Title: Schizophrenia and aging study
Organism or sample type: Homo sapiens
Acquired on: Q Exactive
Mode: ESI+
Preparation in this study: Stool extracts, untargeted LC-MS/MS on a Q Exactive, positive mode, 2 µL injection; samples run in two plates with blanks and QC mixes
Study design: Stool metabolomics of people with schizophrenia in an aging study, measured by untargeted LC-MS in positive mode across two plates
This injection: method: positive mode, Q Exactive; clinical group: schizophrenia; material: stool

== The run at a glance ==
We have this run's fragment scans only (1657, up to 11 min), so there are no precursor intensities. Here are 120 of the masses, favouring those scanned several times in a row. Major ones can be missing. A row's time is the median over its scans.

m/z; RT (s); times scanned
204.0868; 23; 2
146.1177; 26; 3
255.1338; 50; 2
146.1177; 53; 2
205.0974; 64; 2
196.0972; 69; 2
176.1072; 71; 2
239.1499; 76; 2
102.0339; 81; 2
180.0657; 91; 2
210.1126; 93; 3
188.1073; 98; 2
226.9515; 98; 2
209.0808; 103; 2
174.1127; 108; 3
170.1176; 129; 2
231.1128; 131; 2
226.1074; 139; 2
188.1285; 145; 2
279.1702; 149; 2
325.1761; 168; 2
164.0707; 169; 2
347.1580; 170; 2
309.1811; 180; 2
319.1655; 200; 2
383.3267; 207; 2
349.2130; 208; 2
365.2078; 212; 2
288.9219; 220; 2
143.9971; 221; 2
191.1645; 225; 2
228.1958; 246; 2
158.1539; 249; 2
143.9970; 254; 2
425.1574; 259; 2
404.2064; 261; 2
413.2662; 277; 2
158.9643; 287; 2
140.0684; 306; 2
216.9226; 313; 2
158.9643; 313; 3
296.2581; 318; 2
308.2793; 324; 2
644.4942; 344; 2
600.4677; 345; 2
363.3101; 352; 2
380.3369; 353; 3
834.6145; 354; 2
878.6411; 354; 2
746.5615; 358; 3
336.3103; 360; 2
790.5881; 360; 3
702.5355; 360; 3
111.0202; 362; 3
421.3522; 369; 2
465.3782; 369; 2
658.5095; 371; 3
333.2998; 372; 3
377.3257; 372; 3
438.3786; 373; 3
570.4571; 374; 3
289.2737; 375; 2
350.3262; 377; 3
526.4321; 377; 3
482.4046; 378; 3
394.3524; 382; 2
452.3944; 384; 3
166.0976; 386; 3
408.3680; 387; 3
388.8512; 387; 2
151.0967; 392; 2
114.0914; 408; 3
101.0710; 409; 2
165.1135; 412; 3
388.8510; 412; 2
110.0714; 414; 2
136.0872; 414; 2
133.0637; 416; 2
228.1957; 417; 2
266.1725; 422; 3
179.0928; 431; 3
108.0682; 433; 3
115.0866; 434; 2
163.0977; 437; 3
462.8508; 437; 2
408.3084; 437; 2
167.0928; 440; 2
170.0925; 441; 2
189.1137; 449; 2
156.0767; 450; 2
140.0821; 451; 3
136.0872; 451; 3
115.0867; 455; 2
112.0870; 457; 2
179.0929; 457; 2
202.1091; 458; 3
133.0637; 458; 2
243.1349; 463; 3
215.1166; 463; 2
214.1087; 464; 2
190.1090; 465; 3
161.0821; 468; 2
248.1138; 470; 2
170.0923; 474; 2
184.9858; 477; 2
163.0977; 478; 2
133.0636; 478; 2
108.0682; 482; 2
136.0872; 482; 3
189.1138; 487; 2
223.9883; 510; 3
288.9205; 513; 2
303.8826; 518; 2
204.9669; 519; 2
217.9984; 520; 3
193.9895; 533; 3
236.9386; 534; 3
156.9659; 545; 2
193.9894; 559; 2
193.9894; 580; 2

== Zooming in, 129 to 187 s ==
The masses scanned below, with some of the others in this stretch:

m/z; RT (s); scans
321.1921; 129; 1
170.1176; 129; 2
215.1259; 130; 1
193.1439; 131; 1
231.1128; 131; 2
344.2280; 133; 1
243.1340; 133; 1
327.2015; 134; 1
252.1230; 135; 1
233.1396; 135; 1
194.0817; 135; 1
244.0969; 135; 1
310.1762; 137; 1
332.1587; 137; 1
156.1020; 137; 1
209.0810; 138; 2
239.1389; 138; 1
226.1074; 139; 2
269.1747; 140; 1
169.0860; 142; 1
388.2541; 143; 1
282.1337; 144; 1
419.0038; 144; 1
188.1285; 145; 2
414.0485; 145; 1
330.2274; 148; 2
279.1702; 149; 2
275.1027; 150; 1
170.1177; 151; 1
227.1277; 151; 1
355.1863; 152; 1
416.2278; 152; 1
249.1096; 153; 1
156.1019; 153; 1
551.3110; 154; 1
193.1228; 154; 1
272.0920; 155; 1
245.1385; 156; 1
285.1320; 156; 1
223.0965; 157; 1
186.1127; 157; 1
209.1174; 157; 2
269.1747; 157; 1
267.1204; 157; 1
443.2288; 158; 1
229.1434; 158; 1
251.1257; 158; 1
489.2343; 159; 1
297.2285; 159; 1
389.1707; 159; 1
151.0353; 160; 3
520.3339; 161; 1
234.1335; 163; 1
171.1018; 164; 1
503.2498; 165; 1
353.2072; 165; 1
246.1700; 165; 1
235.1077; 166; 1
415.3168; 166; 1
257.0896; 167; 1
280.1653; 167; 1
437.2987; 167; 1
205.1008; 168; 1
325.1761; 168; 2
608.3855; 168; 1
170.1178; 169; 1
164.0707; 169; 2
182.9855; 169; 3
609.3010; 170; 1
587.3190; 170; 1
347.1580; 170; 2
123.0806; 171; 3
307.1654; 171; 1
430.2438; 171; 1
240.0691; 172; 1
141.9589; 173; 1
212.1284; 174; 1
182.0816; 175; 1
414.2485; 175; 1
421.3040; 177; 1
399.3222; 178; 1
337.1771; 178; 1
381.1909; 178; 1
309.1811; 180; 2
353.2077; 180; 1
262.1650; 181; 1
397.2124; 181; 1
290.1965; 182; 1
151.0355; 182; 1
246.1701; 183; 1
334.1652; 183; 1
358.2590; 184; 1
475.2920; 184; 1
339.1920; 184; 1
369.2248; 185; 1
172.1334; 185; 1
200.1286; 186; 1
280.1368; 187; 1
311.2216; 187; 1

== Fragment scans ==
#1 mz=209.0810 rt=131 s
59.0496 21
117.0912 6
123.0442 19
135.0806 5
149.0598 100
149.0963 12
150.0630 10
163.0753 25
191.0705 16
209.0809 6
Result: Composition C11H13O4+; not identified further.
Peaks:
209.0809: C11H13O4+ (precursor)
191.0705: C11H11O3+ loss of H2O
163.0753: C10H11O2+ loss of CH2O2
149.0598: C9H9O2+ loss of C2H4O2
135.0806: C9H11O+ loss of C2H2O3
123.0442: C7H7O2+ loss of C4H6O2
59.0496: C3H7O+

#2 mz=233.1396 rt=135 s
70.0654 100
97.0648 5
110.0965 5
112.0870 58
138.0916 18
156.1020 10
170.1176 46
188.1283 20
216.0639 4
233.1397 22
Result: Tentative composition C12H17N4O+.
Peaks:
233.1397: C12H17N4O+ (precursor)
138.0916: C8H12NO+ loss of C4H5N3
112.0870: C5H10N3+
110.0965: C7H12N+
97.0648: C6H9O+
70.0654: C4H8N+

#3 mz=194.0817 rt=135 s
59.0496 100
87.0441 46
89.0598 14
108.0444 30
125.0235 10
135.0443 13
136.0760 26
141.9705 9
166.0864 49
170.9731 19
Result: Composition C10H12NO3+; not identified further.
Peaks:
166.0864: C9H12NO2+ loss of CO
136.0760: C8H10NO+ loss of C2H2O2
135.0443: C8H7O2+ loss of C2H5NO
125.0235: C6H5O3+ loss of C4H7N
108.0444: C6H6NO+ loss of C4H6O2
89.0598: C4H9O2+
87.0441: C4H7O2+
59.0496: C3H7O+

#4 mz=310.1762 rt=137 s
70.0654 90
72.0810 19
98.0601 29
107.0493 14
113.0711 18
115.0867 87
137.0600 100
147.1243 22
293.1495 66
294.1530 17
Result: Likely formula C15H23N3O4 ([M+H]+, ion C15H24N3O4+).
Peaks:
293.1495: C15H21N2O4+ loss of NH3
137.0600: C8H9O2+
115.0867: C5H11N2O+
113.0711: C5H9N2O+
107.0493: C7H7O+
98.0601: C5H8NO+
72.0810: C4H10N+
70.0654: C4H8N+
Structure candidates for C15H23N3O4 [M+H]+, most likely first:
COc1cc(CCC(=O)NCCCCNC(N)=O)ccc1O (in silico) (0.12)
other (0.88)

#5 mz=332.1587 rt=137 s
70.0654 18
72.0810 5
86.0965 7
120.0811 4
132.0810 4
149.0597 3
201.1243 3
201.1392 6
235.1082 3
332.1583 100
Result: Appears at about the same time as scan 4, and the two masses fit one molecule, C15H23N3O4, as [M+H]+ there and [M+Na]+ here. The ion is then C15H23N3NaO4+.
Peaks:
332.1583: C15H23N3NaO4+ (precursor)
235.1082: C12H15N2O3+ loss of C3H8NNaO
201.1392: C13H17N2+
149.0597: C9H9O2+
132.0810: C9H10N+
120.0811: C8H10N+
86.0965: C5H12N+
72.0810: C4H10N+
70.0654: C4H8N+

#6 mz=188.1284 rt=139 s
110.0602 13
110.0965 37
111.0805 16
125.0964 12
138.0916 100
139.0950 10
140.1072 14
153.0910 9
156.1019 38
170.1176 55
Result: Composition C9H18NO3+; not identified further.
Peaks:
170.1176: C9H16NO2+ loss of H2O
156.1019: C8H14NO2+ loss of CH4O
153.0910: C9H13O2+ loss of H2O + NH3
140.1072: C8H14NO+ loss of CH4O2
138.0916: C8H12NO+
125.0964: C8H13O+ loss of CH5NO2
111.0805: C7H11O+ loss of C2H7NO2
110.0965: C7H12N+ loss of C2H6O3
110.0602: C6H8NO+

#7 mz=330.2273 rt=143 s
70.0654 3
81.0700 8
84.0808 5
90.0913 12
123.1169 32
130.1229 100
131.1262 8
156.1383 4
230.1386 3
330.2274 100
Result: Likely formula C17H31NO5 ([M+H]+, ion C17H32NO5+).
Peaks:
330.2274: C17H32NO5+ (precursor)
130.1229: C7H16NO+
123.1169: C9H15+
90.0913: C4H12NO+
84.0808: C5H10N+
81.0700: C6H9+

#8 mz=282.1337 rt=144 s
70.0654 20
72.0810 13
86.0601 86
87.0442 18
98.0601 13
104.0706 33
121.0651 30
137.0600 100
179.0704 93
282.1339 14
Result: Likely formula C14H19NO5 ([M+H]+, ion C14H20NO5+).
Peaks:
282.1339: C14H20NO5+ (precursor)
179.0704: C10H11O3+
137.0600: C8H9O2+
121.0651: C8H9O+
104.0706: C4H10NO2+
98.0601: C5H8NO+
87.0442: C4H7O2+
86.0601: C4H8NO+
72.0810: C4H10N+
70.0654: C4H8N+
Structure candidates for C14H19NO5 [M+H]+, most likely first:
COc1cc(CCC(=O)NCCCC(=O)O)ccc1O (0.48)
other (0.52)

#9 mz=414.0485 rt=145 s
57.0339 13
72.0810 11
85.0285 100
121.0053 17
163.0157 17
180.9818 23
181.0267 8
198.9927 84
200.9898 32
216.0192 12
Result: Composition C12H23Cl3NO8+; not identified further. Class: Organooxygen compounds.
Peaks:
216.0192: C6H12Cl2NO3+
198.9927: C6H9Cl2O3+
181.0267: C6H10ClO4+
180.9818: C6H7Cl2O2+
163.0157: C6H8ClO3+
121.0053: C4H6ClO2+
85.0285: C4H5O2+
57.0339: C3H5O+

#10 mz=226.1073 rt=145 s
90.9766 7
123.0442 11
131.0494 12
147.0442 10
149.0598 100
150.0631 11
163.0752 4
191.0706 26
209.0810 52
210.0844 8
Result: Composition C11H16NO4+; not identified further.
Peaks:
209.0810: C11H13O4+ loss of NH3
191.0706: C11H11O3+ loss of H2O + NH3
163.0752: C10H11O2+ loss of CH5NO2
149.0598: C9H9O2+ loss of C2H7NO2
147.0442: C9H7O2+
131.0494: C9H7O+
123.0442: C7H7O2+

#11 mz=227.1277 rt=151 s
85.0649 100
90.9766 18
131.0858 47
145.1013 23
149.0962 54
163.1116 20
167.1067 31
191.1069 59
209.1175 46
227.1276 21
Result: C12H18O4, [M+H]+: 12-hydroxyjasmonic acid or an isomer (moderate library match). O=C(O)CC1CCC(=O)C1CC=CCCO. Class: Fatty Acyls.
Peaks:
227.1276: C12H19O4+ (precursor)
209.1175: C12H17O3+ loss of H2O
191.1069: C12H15O2+ loss of 2 H2O
167.1067: C10H15O2+ loss of C2H4O2
163.1116: C11H15O+ loss of CH2O2 + H2O
149.0962: C10H13O+ loss of C2H6O3
145.1013: C11H13+
131.0858: C10H11+
85.0649: C5H9O+

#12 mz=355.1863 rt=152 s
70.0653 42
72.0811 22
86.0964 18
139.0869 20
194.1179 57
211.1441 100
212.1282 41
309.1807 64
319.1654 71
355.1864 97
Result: Likely formula C17H26N2O6 ([M+H]+, ion C17H27N2O6+).
Peaks:
355.1864: C17H27N2O6+ (precursor)
319.1654: C17H23N2O4+ loss of 2 H2O
309.1807: C16H25N2O4+ loss of CH2O2
212.1282: C11H18NO3+
211.1441: C11H19N2O2+
194.1179: C11H16NO2+
139.0869: C7H11N2O+
86.0964: C5H12N+
72.0811: C4H10N+
70.0653: C4H8N+
Structure candidates for C17H26N2O6 [M+H]+, most likely first:
CC(C)CC1C(=O)N2CCCC2C2(O)OC(C(=O)O)(C(C)C)C(=O)N12 (0.48)
other (0.52)

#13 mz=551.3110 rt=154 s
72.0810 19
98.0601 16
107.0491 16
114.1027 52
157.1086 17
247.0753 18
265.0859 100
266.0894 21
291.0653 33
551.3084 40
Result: [M+H]+ of C28H38N8O4; best candidate, uncertain: Hordatine A, NC(N)=NCCCCNC(=O)C=Cc1ccc2c(c1)C(C(=O)NCCCCN=C(N)N)C(c1ccc(O)cc1)O2. Class: 2-arylbenzofuran flavonoids.
Peaks:
551.3084: C28H39N8O4+ (precursor)
291.0653: C18H11O4+
265.0859: C17H13O3+
247.0753: C17H11O2+
157.1086: C6H13N4O+
114.1027: C5H12N3+
107.0491: C7H7O+
98.0601: C5H8NO+
72.0810: C4H10N+
Structure candidates for C28H38N8O4 [M+H]+, most likely first:
Hordatine A, NC(N)=NCCCCNC(=O)C=Cc1ccc2c(c1)C(C(=O)NCCCCN=C(N)N)C(c1ccc(O)cc1)O2 (0.69)
other (0.31)

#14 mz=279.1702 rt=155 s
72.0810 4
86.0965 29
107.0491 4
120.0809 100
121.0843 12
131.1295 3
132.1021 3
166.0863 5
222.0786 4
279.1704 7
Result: C15H22N2O3, seen as [M+H]+. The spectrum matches H-Phe-Leu-OH, CC(C)CC(NC(=O)C(N)Cc1ccccc1)C(=O)O (MSI level 2). Ambiguous: Phenylalanylisoleucine (CCC(C)C(NC(=O)C(N)Cc1ccccc1)C(=O)O) fits too. Compound class: Organic acids and derivatives / Carboxylic acids and derivatives.
Peaks:
279.1704: C15H23N2O3+ (precursor)
132.1021: C6H14NO2+
120.0809: C8H10N+
86.0965: C5H12N+
72.0810: C4H10N+

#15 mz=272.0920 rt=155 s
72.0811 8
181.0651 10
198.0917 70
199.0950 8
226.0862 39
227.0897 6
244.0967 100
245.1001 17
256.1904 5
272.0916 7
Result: Likely formula C15H13NO4 ([M+H]+, ion C15H14NO4+).
Peaks:
272.0916: C15H14NO4+ (precursor)
244.0967: C14H14NO3+ loss of CO
226.0862: C14H12NO2+ loss of CH2O2
198.0917: C13H12NO+ loss of C2H2O3
181.0651: C13H9O+ loss of C2H5NO3
Structure candidates for C15H13NO4 [M+H]+, most likely first:
O=Cc1ccc2n1C(Cc1ccc(O)cc1)C(=O)OC2 (0.13)
other (0.87)

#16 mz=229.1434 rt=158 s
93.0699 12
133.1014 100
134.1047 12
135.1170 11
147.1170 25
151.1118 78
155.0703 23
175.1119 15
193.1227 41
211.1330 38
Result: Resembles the [M+H]+ spectrum of 12-hydroxyjasmonic acid (O=C(O)CC1CCC(=O)C1CC=CCCO, m/z 227.1278); the precursor differs by +H2. That gives C12H20O4 ([M+H]+). The scaffold is a hypothesis.
Peaks:
211.1330: C12H19O3+ loss of H2O
193.1227: C12H17O2+ loss of 2 H2O
175.1119: C12H15O+ loss of 3 H2O
155.0703: C8H11O3+ loss of C4H10O
151.1118: C10H15O+ loss of C2H6O3
147.1170: C11H15+
135.1170: C10H15+ loss of C2H6O4
133.1014: C10H13+
93.0699: C7H9+

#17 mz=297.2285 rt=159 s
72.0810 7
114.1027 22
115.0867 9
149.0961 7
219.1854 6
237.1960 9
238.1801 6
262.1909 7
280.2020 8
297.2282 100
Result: Tentative composition C15H29N4O2+.
Peaks:
297.2282: C15H29N4O2+ (precursor)
280.2020: C15H26N3O2+ loss of NH3
262.1909: C15H24N3O+ loss of H2O + NH3
238.1801: C14H24NO2+ loss of CH5N3
237.1960: C14H25N2O+ loss of CH4N2O
219.1854: C14H23N2+ loss of CH6N2O2
149.0961: C10H13O+
115.0867: C5H11N2O+
114.1027: C5H12N3+
72.0810: C4H10N+

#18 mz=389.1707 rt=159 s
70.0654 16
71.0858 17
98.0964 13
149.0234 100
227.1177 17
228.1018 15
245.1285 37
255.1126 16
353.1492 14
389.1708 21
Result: C20H25N2O6+ fits the precursor's mass; [M+H]+ of C20H24N2O6. Structure not assigned.
Peaks:
389.1708: C20H25N2O6+ (precursor)
353.1492: C20H21N2O4+ loss of 2 H2O
255.1126: C15H15N2O2+
245.1285: C14H17N2O2+
228.1018: C14H14NO2+
227.1177: C14H15N2O+
149.0234: C8H5O3+
98.0964: C6H12N+
71.0858: C5H11+
70.0654: C4H8N+

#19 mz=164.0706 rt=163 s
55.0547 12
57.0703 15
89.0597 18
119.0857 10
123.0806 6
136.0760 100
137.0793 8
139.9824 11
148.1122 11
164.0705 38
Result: Composition C9H10NO2+; not identified further.
Peaks:
164.0705: C9H10NO2+ (precursor)
136.0760: C8H10NO+ loss of CO
55.0547: C4H7+
Structure candidates for C9H11NO3 [M+H-H2O]+, most likely first:
Tyrosine, NC(Cc1ccc(O)cc1)C(=O)O (0.15)
other (0.85)

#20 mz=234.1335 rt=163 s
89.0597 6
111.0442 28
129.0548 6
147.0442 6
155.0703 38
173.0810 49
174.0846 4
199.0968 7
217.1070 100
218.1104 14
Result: Composition C10H20NO5+; not identified further.
Peaks:
217.1070: C10H17O5+ loss of NH3
199.0968: C10H15O4+ loss of H2O + NH3
173.0810: C8H13O4+ loss of C2H7NO
155.0703: C8H11O3+
129.0548: C6H9O3+
111.0442: C6H7O2+
89.0597: C4H9O2+

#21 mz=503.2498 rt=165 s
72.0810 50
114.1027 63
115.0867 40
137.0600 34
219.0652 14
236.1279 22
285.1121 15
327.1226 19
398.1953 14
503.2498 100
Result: Likely formula C25H34N4O7 ([M+H]+, ion C25H35N4O7+). A better scan would help confirm this.
Peaks:
503.2498: C25H35N4O7+ (precursor)
327.1226: C19H19O5+
285.1121: C17H17O4+
236.1279: C13H18NO3+
219.0652: C12H11O4+
137.0600: C8H9O2+
115.0867: C5H11N2O+
114.1027: C5H12N3+
72.0810: C4H10N+

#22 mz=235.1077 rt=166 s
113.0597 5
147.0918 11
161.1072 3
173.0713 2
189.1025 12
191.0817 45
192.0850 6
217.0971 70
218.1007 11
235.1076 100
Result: Composition C12H15N2O3+; not identified further.
Peaks:
235.1076: C12H15N2O3+ (precursor)
217.0971: C12H13N2O2+ loss of H2O
191.0817: C10H11N2O2+ loss of C2H4O
189.1025: C11H13N2O+ loss of CH2O2
161.1072: C10H13N2+ loss of C2H2O3
147.0918: C9H11N2+ loss of C3H4O3
113.0597: C6H9O2+

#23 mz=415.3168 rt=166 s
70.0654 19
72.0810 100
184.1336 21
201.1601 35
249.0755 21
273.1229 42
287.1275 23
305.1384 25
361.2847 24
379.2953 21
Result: Losses from the precursor: 2 H2O to 379.2953, 3 H2O to 361.2847. Low-mass fragments fit 72.0810 C4H10N+, 70.0654 C4H8N+. Often a marker: 70.0654 (proline immonium); isomers are possible. No formula scored well. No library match.

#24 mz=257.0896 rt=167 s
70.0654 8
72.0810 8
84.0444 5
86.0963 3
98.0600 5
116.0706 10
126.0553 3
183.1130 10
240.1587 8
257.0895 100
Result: Composition C12H14N2NaO3+; not identified further. This ion alone may not settle the call.
Peaks:
257.0895: C12H14N2NaO3+ (precursor)
126.0553: C6H8NO2+
116.0706: C5H10NO2+
98.0600: C5H8NO+
84.0444: C4H6NO+
72.0810: C4H10N+
70.0654: C4H8N+

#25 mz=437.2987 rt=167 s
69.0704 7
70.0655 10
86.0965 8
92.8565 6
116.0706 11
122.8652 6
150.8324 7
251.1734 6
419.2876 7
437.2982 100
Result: Tentative composition C22H42N2NaO5+.
Peaks:
437.2982: C22H42N2NaO5+ (precursor)
419.2876: C22H40N2NaO4+ loss of H2O
251.1734: C12H24N2NaO2+
116.0706: C5H10NO2+
86.0965: C5H12N+
70.0655: C4H8N+
69.0704: C5H9+

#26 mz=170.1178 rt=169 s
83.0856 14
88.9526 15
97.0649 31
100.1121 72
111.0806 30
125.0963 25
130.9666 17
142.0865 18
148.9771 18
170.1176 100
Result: Composition C9H16NO2+; not identified further.
Peaks:
170.1176: C9H16NO2+ (precursor)
142.0865: C7H12NO2+ loss of C2H4
125.0963: C8H13O+ loss of CH3NO
111.0806: C7H11O+ loss of C2H5NO
100.1121: C6H14N+ loss of C3H2O2
97.0649: C6H9O+ loss of C3H7NO
83.0856: C6H11+ loss of C3H5NO2

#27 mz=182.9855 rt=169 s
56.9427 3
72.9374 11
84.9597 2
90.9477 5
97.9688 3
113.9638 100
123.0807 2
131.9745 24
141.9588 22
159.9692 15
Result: Reads as inorganic or metal-containing ion.

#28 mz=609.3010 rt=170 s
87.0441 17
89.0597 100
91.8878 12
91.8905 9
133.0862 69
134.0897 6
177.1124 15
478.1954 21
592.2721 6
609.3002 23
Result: Low-mass fragments fit 133.0862 C6H13O3+, 89.0597 C4H9O2+, 87.0441 C4H7O2+. Often a marker: 133.0862 (polyethylene glycol unit), 89.0597 (polyethylene glycol unit); isomers are possible. No formula scored well. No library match.

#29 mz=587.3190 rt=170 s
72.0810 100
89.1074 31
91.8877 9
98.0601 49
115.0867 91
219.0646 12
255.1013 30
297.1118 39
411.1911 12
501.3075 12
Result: Low-mass fragments fit 115.0867 C5H11N2O+, 98.0601 C5H8NO+, 89.1074 C4H13N2+, 72.0810 C4H10N+. No formula scored well. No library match.

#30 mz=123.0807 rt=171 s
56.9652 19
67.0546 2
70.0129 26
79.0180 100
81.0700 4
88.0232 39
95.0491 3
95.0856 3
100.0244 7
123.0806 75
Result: Likely formula C8H10O ([M+H]+, ion C8H11O+).
Peaks:
123.0806: C8H11O+ (precursor)
79.0180: C5H3O+ loss of C3H8

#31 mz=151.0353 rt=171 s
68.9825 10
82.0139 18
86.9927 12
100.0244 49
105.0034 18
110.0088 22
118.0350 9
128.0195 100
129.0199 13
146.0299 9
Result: Probably not a sample metabolite as such: magnesium adduct ion, MgC5H7N2O2+.

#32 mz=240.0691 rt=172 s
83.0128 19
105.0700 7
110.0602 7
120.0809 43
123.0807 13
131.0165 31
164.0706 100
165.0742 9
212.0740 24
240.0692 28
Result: Tentative composition C11H14NO3S+.
Peaks:
240.0692: C11H14NO3S+ (precursor)
212.0740: C10H14NO2S+ loss of CO
164.0706: C9H10NO2+ loss of C2H4OS
131.0165: C5H7O2S+
123.0807: C8H11O+
120.0809: C8H10N+
110.0602: C6H8NO+
105.0700: C8H9+
83.0128: C4H3O2+
Structure candidates for C11H13NO3S [M+H]+, most likely first:
CSCCC1C(=O)OCc2ccc(C=O)n21 (0.10)
other (0.90)

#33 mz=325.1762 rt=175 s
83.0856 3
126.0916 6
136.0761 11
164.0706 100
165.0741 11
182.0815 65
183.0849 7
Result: Tentative composition C16H25N2O5+. This ion alone may not settle the call.
Peaks:
182.0815: C9H12NO3+
164.0706: C9H10NO2+
136.0761: C8H10NO+
126.0916: C7H12NO+

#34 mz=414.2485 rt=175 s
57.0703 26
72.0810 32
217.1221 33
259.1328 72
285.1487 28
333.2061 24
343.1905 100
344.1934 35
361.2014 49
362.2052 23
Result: Tentative composition C21H36NO7+.
Peaks:
361.2014: C21H29O5+ loss of 2 H2O + NH3
343.1905: C21H27O4+
333.2061: C20H29O4+
285.1487: C18H21O3+
217.1221: C14H17O2+
57.0703: C4H9+

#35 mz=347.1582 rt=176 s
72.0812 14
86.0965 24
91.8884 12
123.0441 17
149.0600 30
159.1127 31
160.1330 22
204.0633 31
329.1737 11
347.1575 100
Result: Low-mass fragments fit 159.1127 C7H15N2O2+, 123.0441 C7H7O2+, 86.0965 C5H12N+, 72.0812 C4H10N+. Often a marker: 86.0965 (leucine or isoleucine immonium); isomers are possible. No formula scored well. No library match.

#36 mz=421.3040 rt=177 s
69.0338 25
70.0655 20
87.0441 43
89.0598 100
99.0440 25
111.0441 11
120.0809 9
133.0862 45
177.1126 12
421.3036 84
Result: Low-mass fragments fit 133.0862 C6H13O3+, 120.0809 C8H10N+, 111.0441 C6H7O2+, 99.0440 C5H7O2+, 89.0598 C4H9O2+, 87.0441 C4H7O2+, 70.0655 C4H8N+, 69.0338 C4H5O+. Often a marker: 133.0862 (polyethylene glycol unit), 89.0598 (polyethylene glycol unit), 70.0655 (proline immonium); isomers are possible. No formula scored well. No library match.

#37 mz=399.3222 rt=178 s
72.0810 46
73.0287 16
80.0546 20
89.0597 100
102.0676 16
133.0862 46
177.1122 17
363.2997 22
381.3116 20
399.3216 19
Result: Losses from the precursor: H2O to 381.3116. Low-mass fragments fit 133.0862 C6H13O3+, 89.0597 C4H9O2+, 73.0287 C3H5O2+, 72.0810 C4H10N+. Often a marker: 133.0862 (polyethylene glycol unit), 89.0597 (polyethylene glycol unit); isomers are possible. No formula scored well. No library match.

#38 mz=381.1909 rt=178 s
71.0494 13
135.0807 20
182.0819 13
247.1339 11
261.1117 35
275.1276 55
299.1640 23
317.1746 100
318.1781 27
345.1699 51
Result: Likely formula C20H28O7 ([M+H]+, ion C20H29O7+).
Peaks:
345.1699: C20H25O5+ loss of 2 H2O
317.1746: C19H25O4+ loss of CH2O2 + H2O
299.1640: C19H23O3+
275.1276: C16H19O4+
261.1117: C15H17O4+
247.1339: C15H19O3+
135.0807: C9H11O+
71.0494: C4H7O+

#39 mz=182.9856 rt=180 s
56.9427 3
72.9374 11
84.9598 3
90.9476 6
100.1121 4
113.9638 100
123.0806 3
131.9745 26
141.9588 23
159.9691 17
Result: Reads as inorganic or metal-containing ion.

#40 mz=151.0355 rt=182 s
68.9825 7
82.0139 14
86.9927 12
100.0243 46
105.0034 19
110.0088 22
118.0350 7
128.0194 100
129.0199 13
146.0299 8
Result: Probably not a sample metabolite as such: magnesium adduct ion, MgC5H7N2O2+.

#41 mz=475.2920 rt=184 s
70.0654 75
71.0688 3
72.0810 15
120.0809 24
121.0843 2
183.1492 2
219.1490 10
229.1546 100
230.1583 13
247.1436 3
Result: Composition C25H39N4O5+; not identified further. Class: Polypeptides.
Peaks:
229.1546: C11H21N2O3+
219.1490: C13H19N2O+
120.0809: C8H10N+
72.0810: C4H10N+
70.0654: C4H8N+

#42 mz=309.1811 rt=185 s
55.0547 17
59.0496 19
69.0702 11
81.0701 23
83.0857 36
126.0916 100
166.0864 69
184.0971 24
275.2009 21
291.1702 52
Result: Tentative composition C16H25N2O4+. A better scan would help confirm this.
Peaks:
291.1702: C16H23N2O3+ loss of H2O
184.0971: C9H14NO3+
166.0864: C9H12NO2+
126.0916: C7H12NO+
83.0857: C6H11+
81.0701: C6H9+
69.0702: C5H9+
59.0496: C3H7O+
55.0547: C4H7+

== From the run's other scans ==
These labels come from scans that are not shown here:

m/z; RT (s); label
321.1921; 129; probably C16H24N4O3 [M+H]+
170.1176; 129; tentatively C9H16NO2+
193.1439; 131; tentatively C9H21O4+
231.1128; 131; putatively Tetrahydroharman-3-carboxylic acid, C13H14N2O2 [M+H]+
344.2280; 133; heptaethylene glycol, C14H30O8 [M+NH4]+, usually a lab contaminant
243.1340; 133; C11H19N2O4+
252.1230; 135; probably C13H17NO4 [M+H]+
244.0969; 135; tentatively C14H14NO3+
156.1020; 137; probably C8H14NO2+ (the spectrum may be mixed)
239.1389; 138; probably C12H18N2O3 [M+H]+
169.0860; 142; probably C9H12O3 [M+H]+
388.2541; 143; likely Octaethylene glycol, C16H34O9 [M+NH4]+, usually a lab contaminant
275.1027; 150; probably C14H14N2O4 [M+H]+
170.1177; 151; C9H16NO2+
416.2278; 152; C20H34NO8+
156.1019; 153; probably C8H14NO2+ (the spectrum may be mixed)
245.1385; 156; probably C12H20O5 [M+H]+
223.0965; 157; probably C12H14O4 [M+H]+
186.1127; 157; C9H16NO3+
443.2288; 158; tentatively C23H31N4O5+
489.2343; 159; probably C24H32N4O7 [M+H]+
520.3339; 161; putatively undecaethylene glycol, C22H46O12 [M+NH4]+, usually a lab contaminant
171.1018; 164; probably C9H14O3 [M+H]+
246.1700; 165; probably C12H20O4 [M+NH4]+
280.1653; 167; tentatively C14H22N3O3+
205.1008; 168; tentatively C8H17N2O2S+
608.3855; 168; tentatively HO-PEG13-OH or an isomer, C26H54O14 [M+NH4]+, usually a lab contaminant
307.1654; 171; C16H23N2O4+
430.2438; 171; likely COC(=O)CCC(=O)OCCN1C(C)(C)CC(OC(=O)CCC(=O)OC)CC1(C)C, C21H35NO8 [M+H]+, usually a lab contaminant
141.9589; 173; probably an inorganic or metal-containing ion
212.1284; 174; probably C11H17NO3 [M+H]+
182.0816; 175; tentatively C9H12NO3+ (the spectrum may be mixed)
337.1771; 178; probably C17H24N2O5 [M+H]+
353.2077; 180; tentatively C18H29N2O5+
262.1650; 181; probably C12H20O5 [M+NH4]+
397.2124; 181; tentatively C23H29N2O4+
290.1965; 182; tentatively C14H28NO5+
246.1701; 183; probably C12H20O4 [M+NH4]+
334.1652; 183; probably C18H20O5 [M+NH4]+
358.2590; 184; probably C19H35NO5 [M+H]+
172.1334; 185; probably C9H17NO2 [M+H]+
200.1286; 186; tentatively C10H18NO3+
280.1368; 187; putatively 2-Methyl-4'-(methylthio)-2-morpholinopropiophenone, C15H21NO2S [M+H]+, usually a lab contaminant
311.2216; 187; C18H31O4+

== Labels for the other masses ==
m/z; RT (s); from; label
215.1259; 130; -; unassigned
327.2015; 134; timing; probably [M+H]+ of the molecule that gives 344.2280 (heptaethylene glycol), usually a lab contaminant
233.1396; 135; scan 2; tentatively C12H17N4O+
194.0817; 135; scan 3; C10H12NO3+
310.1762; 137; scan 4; probably C15H23N3O4 [M+H]+
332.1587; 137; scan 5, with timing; probably [M+Na]+ of the molecule that gives 310.1762 (C15H23N3O4)
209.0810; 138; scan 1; C11H13O4+
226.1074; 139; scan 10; C11H16NO4+
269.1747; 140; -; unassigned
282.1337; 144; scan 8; probably C14H19NO5 [M+H]+
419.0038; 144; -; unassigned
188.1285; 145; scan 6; C9H18NO3+
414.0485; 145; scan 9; C12H23Cl3NO8+
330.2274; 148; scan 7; probably C17H31NO5 [M+H]+
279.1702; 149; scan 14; putatively H-Phe-Leu-OH or an isomer, C15H22N2O3 [M+H]+
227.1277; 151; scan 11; tentatively 12-hydroxyjasmonic acid or an isomer, C12H18O4 [M+H]+
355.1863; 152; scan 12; probably C17H26N2O6 [M+H]+
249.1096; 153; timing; probably [M+Na]+ of the molecule that gives 227.1277 (tentatively 12-hydroxyjasmonic acid or an isomer)
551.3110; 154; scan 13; tentatively Hordatine A, C28H38N8O4 [M+H]+
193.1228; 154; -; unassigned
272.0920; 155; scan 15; probably C15H13NO4 [M+H]+
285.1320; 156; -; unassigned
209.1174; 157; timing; probably [M+H-2H2O]+ of the molecule that gives 245.1385 (C12H20O5)
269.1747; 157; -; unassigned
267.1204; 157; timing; probably [M+Na]+ of the molecule that gives 245.1385 (C12H20O5)
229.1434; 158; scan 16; probably C12H20O4 [M+H]+
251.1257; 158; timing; probably [M+Na]+ of the molecule that gives 229.1434 (C12H20O4)
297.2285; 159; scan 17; tentatively C15H29N4O2+
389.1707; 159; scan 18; probably C20H24N2O6 [M+H]+
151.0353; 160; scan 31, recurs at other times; probably a magnesium adduct ion (perhaps background, or a peak's tail)
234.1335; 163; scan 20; C10H20NO5+
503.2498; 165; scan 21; probably C25H34N4O7 [M+H]+
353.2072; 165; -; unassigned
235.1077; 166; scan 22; C12H15N2O3+
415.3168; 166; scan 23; unassigned
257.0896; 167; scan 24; probably C12H14N2NaO3+
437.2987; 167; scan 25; tentatively C22H42N2NaO5+
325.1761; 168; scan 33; tentatively C16H25N2O5+
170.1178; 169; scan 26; C9H16NO2+
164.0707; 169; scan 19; C9H10NO2+
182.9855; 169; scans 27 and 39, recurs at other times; probably an inorganic or metal-containing ion (perhaps background, or a peak's tail)
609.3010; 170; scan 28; unassigned
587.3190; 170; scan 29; unassigned
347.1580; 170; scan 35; unassigned
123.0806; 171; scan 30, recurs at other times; probably C8H10O [M+H]+ (perhaps background, or a peak's tail)
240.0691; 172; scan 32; tentatively C11H14NO3S+
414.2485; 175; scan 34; tentatively C21H36NO7+
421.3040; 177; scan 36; unassigned
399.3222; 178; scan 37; unassigned
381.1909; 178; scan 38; probably C20H28O7 [M+H]+
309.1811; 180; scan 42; tentatively C16H25N2O4+
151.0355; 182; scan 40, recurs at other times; probably a magnesium adduct ion (perhaps background, or a peak's tail)
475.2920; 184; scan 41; C25H39N4O5+
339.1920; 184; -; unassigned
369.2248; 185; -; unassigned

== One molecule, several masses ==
- At 133 s, 2 masses probably come from one molecule, heptaethylene glycol (C14H30O8), usually a lab contaminant: 344.2280 [M+NH4]+ and 327.2015 [M+H]+.
- At 137 s, 2 masses probably come from one molecule, C15H23N3O4: 310.1762 [M+H]+ and 332.1587 [M+Na]+.
- At 151 s, 2 masses probably come from one molecule, tentatively 12-hydroxyjasmonic acid or an isomer (C12H18O4): 227.1277 [M+H]+ and 249.1096 [M+Na]+.
- At 156 s, 3 masses probably come from one molecule, C12H20O5: 245.1385 [M+H]+, 267.1204 [M+Na]+ and 209.1174 [M+H-2H2O]+.
- At 158 s, 2 masses probably come from one molecule, C12H20O4: 229.1434 [M+H]+ and 251.1257 [M+Na]+.